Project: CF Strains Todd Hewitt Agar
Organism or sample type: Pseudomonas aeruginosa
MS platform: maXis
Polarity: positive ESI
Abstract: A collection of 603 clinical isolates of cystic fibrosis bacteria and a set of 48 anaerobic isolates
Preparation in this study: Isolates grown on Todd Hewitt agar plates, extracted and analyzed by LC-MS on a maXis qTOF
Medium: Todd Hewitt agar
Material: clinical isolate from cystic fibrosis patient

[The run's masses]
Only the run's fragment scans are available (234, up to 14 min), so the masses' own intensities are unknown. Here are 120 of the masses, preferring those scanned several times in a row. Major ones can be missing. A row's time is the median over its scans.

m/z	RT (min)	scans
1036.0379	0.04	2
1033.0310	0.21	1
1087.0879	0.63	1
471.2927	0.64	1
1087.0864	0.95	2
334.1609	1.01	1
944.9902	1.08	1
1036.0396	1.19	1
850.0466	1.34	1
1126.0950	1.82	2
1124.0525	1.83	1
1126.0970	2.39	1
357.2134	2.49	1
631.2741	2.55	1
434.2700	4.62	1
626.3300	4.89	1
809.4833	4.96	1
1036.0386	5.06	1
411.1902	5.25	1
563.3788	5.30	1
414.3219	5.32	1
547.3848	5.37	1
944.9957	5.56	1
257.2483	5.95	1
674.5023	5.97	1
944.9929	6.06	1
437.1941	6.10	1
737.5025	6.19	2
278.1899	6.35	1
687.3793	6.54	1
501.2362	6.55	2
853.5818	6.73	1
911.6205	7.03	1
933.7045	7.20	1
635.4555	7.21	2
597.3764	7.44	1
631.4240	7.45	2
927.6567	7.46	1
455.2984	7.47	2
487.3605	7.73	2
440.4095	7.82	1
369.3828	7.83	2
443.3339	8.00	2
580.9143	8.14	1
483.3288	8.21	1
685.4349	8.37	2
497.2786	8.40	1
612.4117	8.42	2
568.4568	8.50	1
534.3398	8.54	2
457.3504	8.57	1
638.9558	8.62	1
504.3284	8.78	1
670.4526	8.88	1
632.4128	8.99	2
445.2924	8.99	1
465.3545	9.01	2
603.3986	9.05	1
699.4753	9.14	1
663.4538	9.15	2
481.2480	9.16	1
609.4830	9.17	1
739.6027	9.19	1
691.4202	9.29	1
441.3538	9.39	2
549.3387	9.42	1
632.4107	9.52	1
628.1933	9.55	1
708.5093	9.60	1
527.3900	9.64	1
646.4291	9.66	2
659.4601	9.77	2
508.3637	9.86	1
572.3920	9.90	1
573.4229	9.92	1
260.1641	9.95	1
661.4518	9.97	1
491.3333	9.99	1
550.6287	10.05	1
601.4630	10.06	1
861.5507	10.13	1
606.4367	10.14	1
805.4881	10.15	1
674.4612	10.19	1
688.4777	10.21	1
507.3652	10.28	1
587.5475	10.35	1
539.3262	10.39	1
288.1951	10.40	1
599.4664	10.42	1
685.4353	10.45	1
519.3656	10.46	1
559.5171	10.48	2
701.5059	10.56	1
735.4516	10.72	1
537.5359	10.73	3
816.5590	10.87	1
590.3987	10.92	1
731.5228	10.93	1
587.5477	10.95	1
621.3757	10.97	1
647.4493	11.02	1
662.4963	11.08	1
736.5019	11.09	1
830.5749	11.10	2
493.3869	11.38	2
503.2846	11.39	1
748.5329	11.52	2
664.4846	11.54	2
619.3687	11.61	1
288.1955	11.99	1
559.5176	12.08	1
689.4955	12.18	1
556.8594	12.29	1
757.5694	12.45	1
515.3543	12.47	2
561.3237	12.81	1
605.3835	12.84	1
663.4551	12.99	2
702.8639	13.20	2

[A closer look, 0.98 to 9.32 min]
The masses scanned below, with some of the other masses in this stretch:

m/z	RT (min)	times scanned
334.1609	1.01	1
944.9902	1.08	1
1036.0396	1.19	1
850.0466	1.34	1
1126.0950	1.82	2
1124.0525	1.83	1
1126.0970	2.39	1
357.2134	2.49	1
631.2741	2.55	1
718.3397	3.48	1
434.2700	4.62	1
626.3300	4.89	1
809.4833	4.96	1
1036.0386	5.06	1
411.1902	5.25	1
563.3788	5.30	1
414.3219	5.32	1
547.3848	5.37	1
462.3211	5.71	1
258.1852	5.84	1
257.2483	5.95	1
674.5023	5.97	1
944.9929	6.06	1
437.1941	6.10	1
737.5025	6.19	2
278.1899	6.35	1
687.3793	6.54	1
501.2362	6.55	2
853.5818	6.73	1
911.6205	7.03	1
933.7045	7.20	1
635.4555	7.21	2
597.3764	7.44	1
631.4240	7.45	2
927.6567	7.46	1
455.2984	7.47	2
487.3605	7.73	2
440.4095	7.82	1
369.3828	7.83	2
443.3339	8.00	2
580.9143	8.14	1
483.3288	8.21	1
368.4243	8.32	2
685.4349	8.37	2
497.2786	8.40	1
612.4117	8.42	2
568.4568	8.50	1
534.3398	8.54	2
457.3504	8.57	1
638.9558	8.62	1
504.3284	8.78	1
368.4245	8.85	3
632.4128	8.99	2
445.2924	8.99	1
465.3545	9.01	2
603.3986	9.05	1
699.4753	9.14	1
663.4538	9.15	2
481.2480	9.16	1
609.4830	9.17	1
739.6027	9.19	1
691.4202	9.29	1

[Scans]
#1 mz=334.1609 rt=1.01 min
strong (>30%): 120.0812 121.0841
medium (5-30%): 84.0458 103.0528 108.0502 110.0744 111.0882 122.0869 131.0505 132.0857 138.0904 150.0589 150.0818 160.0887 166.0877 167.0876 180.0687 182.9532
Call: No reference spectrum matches. No formula scored well. Fragments with one fitting formula: 120.0812 C8H10N+. Commonly read as 120.0812 (phenylalanine immonium), though other structures fit.

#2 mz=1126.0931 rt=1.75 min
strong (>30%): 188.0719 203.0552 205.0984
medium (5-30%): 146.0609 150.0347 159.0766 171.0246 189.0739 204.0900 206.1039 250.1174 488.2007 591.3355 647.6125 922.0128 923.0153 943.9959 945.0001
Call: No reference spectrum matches. No formula scored well. Precursor loses C8H13NO5 to 923.0153.

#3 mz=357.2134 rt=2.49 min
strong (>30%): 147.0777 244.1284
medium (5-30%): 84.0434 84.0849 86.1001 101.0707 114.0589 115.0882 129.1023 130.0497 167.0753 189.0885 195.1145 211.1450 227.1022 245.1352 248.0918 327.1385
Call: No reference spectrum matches. No formula scored well. Fragments with one fitting formula: 130.0497 C5H8NO3+, 101.0707 C4H9N2O+.

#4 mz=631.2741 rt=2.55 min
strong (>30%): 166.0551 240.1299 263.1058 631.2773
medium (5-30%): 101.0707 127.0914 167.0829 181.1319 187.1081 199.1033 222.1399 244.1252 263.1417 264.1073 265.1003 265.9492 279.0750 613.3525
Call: Tentative composition C26H43N6O10S+. This scan alone may not settle the call. Estimated probability 0.69.
Assigned peaks:
  631.2773 = C26H43N6O10S+ (precursor)
  244.1252 = C5H18N5O6+
  240.1299 = C6H18N5O5+
  199.1033 = C4H15N4O5+
  187.1081 = C8H15N2O3+
  181.1319 = C10H17N2O+
  101.0707 = C4H9N2O+
Candidates for C26H42N6O10S [M+H]+, with the chance of each:
  CS(=O)CCC(NC(=O)C1CCCN1C(=O)C(CCC(=O)O)NC(=O)C(CCCCN)NC(=O)C1CCC(=O)N1)C(=O)O (in silico) 14%
  other 86%

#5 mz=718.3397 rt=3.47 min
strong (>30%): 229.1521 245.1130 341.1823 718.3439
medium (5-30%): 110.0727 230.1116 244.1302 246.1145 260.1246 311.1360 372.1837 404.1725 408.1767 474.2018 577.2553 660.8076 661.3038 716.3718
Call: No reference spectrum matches. No formula scored well.

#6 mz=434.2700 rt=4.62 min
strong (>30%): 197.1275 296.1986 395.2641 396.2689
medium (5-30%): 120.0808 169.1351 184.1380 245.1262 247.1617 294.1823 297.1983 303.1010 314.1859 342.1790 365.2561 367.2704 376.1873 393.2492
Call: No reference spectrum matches. No formula scored well. Fragments with one fitting formula: 120.0808 C8H10N+. Commonly read as 120.0808 (phenylalanine immonium), though other structures fit.

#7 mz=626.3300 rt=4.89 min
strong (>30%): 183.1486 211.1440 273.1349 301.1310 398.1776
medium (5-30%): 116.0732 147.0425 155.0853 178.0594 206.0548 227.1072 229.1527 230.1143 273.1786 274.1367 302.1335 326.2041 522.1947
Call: Likely formula C31H43N7O7 ([M+H]+, ion C31H44N7O7+). This scan alone may not settle the call. Estimated probability 0.79.
Assigned peaks:
  273.1349 = C14H17N4O2+
  211.1440 = C11H19N2O2+
  206.0548 = C9H8N3O3+
  183.1486 = C10H19N2O+
  155.0853 = C12H11+

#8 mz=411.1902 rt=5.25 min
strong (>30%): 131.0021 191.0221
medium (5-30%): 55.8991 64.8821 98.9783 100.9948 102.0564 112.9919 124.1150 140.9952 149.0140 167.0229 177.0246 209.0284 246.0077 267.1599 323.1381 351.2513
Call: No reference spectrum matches. No formula scored well.

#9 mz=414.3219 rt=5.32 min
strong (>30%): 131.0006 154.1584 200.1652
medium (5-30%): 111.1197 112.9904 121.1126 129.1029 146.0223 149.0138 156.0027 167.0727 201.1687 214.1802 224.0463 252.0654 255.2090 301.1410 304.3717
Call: Tentative composition C23H44NO5+.

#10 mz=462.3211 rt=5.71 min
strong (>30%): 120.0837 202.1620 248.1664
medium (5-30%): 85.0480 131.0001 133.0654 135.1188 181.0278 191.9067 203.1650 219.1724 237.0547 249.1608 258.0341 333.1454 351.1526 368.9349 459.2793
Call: Tentative composition C27H44NO5+. Much of the strong signal is not assigned to this ion.

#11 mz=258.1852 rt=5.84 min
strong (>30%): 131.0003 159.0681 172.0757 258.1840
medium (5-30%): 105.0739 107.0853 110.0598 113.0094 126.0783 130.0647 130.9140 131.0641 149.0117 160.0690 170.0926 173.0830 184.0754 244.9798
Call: Likely formula C17H23NO ([M+H]+, ion C17H24NO+).

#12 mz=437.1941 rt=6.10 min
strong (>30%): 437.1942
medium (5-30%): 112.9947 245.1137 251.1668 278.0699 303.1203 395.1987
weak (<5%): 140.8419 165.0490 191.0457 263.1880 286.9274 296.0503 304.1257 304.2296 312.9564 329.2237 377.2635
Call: Tentative composition C24H30NaO6+. This ion alone may not settle the call.

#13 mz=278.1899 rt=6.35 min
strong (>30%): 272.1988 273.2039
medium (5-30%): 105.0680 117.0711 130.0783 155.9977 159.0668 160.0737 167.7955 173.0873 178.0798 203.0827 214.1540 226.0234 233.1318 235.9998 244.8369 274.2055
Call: Tentative composition C20H24N+. Much of the strong signal is not assigned to this ion.

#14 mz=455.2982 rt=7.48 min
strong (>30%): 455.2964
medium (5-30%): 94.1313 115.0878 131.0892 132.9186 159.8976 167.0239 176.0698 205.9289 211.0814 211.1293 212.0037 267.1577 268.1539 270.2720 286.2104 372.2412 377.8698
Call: Tentative composition C23H44NaO7+. This scan alone may not settle the call.

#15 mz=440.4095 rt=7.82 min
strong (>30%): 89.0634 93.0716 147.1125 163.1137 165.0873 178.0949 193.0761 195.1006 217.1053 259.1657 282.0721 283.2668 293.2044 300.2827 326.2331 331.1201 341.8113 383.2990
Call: Tentative composition C27H54NO3+. This scan alone may not settle the call. Much of the strong signal is not assigned to this ion.

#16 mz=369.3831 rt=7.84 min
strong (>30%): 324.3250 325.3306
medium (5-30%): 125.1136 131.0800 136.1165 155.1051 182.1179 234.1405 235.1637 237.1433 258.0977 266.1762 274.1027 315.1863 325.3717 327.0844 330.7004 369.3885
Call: Likely formula C23H48N2O ([M+H]+, ion C23H49N2O+). Estimated probability 0.86.
Assigned peaks:
  324.3250 = C21H42NO+ (loss of C2H7N)
Candidates for C23H48N2O [M+H]+, with the chance of each:
  Stearamidopropyl dimethylamine, CCCCCCCCCCCCCCCCCC(=O)NCCCN(C)C 46%
  N-[3-(dimethylamino)propyl]-16-methylheptadecanamide, CC(C)CCCCCCCCCCCCCCC(=O)NCCCN(C)C 8%
  N-[1-(dimethylamino)propan-2-yl]octadecanamide, CCCCCCCCCCCCCCCCCC(=O)NC(C)CN(C)C 4%
  other 42%

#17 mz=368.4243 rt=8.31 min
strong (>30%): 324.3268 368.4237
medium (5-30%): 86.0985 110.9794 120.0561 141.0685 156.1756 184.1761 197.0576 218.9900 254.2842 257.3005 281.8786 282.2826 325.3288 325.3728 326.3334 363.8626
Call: Tentative composition C25H54N+. Much of the strong signal is not assigned to this ion.

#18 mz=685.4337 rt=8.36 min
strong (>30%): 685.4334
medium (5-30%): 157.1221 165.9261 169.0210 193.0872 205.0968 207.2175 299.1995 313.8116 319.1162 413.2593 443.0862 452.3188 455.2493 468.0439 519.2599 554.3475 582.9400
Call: The ion is C42H63NaO4P+. This ion alone may not settle the call.

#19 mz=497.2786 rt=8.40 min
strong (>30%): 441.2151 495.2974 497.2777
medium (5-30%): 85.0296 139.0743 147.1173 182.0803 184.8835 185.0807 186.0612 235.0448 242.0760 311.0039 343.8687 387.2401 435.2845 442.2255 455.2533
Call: Tentative composition C28H43NaO4P+. This ion alone may not settle the call.

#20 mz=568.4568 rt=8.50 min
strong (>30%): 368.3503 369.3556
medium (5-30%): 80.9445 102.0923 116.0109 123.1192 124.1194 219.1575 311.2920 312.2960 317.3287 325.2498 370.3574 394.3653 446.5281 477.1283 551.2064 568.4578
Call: Likely formula C33H61NO6 ([M+H]+, ion C33H62NO6+). This scan alone may not settle the call. Estimated probability 0.82.
Assigned peaks:
  568.4578 = C33H62NO6+ (precursor)
  394.3653 = C25H48NO2+
  368.3503 = C23H46NO2+
  311.2920 = C20H39O2+
  219.1575 = C11H23O4+
  102.0923 = C5H12NO+
Candidates for C33H61NO6 [M+H]+, with the chance of each:
  CCCCCCCCCCCCCCCCCC(=O)OCCN1C(C)(C)CC(OC(=O)CCC(=O)O)CC1(C)C (in silico) 18%
  other 82%

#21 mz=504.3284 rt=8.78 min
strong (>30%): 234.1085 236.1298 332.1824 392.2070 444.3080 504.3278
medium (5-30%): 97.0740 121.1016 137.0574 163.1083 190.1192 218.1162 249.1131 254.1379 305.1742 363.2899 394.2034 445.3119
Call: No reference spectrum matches. Tentative formulas, best first: C24H46N3O8+ 0.08. Precursor loses C2H4O2 to 444.3080. Fragments with one fitting formula: 121.1016 C9H13+.

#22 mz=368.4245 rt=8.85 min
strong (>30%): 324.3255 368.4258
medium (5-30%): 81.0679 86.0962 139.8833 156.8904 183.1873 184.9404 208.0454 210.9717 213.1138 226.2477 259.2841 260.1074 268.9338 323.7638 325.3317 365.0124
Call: Tentative composition C25H54N+. This scan alone may not settle the call.

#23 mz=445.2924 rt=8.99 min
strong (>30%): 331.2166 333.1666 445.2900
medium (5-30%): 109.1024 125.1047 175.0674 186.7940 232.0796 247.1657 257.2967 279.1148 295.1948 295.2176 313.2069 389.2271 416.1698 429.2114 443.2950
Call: Tentative composition C25H42NaO5+. This ion alone may not settle the call. Much of the strong signal is not assigned to this ion.

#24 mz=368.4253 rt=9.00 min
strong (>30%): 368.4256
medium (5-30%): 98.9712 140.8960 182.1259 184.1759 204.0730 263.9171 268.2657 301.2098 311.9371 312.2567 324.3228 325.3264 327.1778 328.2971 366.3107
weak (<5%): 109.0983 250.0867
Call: Tentative composition C25H54N+. This scan alone may not settle the call.

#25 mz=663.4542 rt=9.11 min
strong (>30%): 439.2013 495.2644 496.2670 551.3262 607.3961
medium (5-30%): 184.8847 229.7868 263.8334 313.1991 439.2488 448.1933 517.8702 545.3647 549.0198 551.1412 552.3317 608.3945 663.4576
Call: The ion is C42H64O4P+.

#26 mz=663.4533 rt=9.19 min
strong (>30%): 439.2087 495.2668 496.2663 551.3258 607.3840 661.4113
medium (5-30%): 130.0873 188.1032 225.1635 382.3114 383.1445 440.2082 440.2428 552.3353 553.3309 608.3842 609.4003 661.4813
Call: Likely formula C42H63O4P ([M+H]+, ion C42H64O4P+).

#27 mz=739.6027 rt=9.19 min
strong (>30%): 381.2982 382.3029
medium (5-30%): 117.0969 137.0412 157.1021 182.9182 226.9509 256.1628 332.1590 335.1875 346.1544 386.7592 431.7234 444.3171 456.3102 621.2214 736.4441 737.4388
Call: The ion is C42H84NaO8+. This scan alone may not settle the call.

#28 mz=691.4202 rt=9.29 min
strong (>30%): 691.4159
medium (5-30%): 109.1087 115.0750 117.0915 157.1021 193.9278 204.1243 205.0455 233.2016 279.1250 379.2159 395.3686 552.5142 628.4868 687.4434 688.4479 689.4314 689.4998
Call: Tentative composition C40H60NaO8+. This ion alone may not settle the call.

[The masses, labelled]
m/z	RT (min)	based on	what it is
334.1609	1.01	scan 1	unknown
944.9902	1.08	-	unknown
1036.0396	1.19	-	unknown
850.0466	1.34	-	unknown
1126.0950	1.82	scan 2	unknown
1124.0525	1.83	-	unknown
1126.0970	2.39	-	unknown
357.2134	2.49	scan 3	unknown
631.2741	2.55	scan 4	tentatively C26H43N6O10S+
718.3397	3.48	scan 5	unknown
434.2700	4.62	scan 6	unknown
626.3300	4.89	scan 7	probably C31H43N7O7 [M+H]+
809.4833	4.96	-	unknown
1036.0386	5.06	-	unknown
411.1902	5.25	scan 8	unknown
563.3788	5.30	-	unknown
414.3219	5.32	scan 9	tentatively C23H44NO5+
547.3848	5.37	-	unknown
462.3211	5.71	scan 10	tentatively C27H44NO5+ (the spectrum may be mixed)
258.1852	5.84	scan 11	probably C17H23NO [M+H]+
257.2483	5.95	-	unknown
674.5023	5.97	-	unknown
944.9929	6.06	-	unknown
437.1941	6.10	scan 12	tentatively C24H30NaO6+
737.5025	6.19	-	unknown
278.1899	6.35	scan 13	tentatively C20H24N+ (the spectrum may be mixed)
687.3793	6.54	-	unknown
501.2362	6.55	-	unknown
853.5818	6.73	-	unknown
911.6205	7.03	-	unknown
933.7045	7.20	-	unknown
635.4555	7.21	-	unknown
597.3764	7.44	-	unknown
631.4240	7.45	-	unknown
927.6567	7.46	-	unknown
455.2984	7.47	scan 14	tentatively C23H44NaO7+
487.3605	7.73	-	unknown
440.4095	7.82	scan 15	tentatively C27H54NO3+ (the spectrum may be mixed)
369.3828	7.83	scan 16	probably C23H48N2O [M+H]+
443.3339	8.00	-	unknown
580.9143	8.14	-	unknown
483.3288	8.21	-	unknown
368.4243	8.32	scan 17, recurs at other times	tentatively C25H54N+ (the spectrum may be mixed) (perhaps background, or a peak's tail)
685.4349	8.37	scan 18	probably C42H63NaO4P+
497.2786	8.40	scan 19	tentatively C28H43NaO4P+
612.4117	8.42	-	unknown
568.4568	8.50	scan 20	probably C33H61NO6 [M+H]+
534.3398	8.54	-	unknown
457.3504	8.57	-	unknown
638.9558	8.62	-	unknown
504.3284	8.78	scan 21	unknown
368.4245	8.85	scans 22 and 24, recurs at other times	tentatively C25H54N+ (perhaps background, or a peak's tail)
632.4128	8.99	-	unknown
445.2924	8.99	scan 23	tentatively C25H42NaO5+ (the spectrum may be mixed)
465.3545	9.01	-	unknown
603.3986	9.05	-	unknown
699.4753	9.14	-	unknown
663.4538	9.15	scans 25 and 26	probably C42H63O4P [M+H]+
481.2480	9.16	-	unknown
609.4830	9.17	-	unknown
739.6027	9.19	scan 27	probably C42H84NaO8+
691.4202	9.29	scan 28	tentatively C40H60NaO8+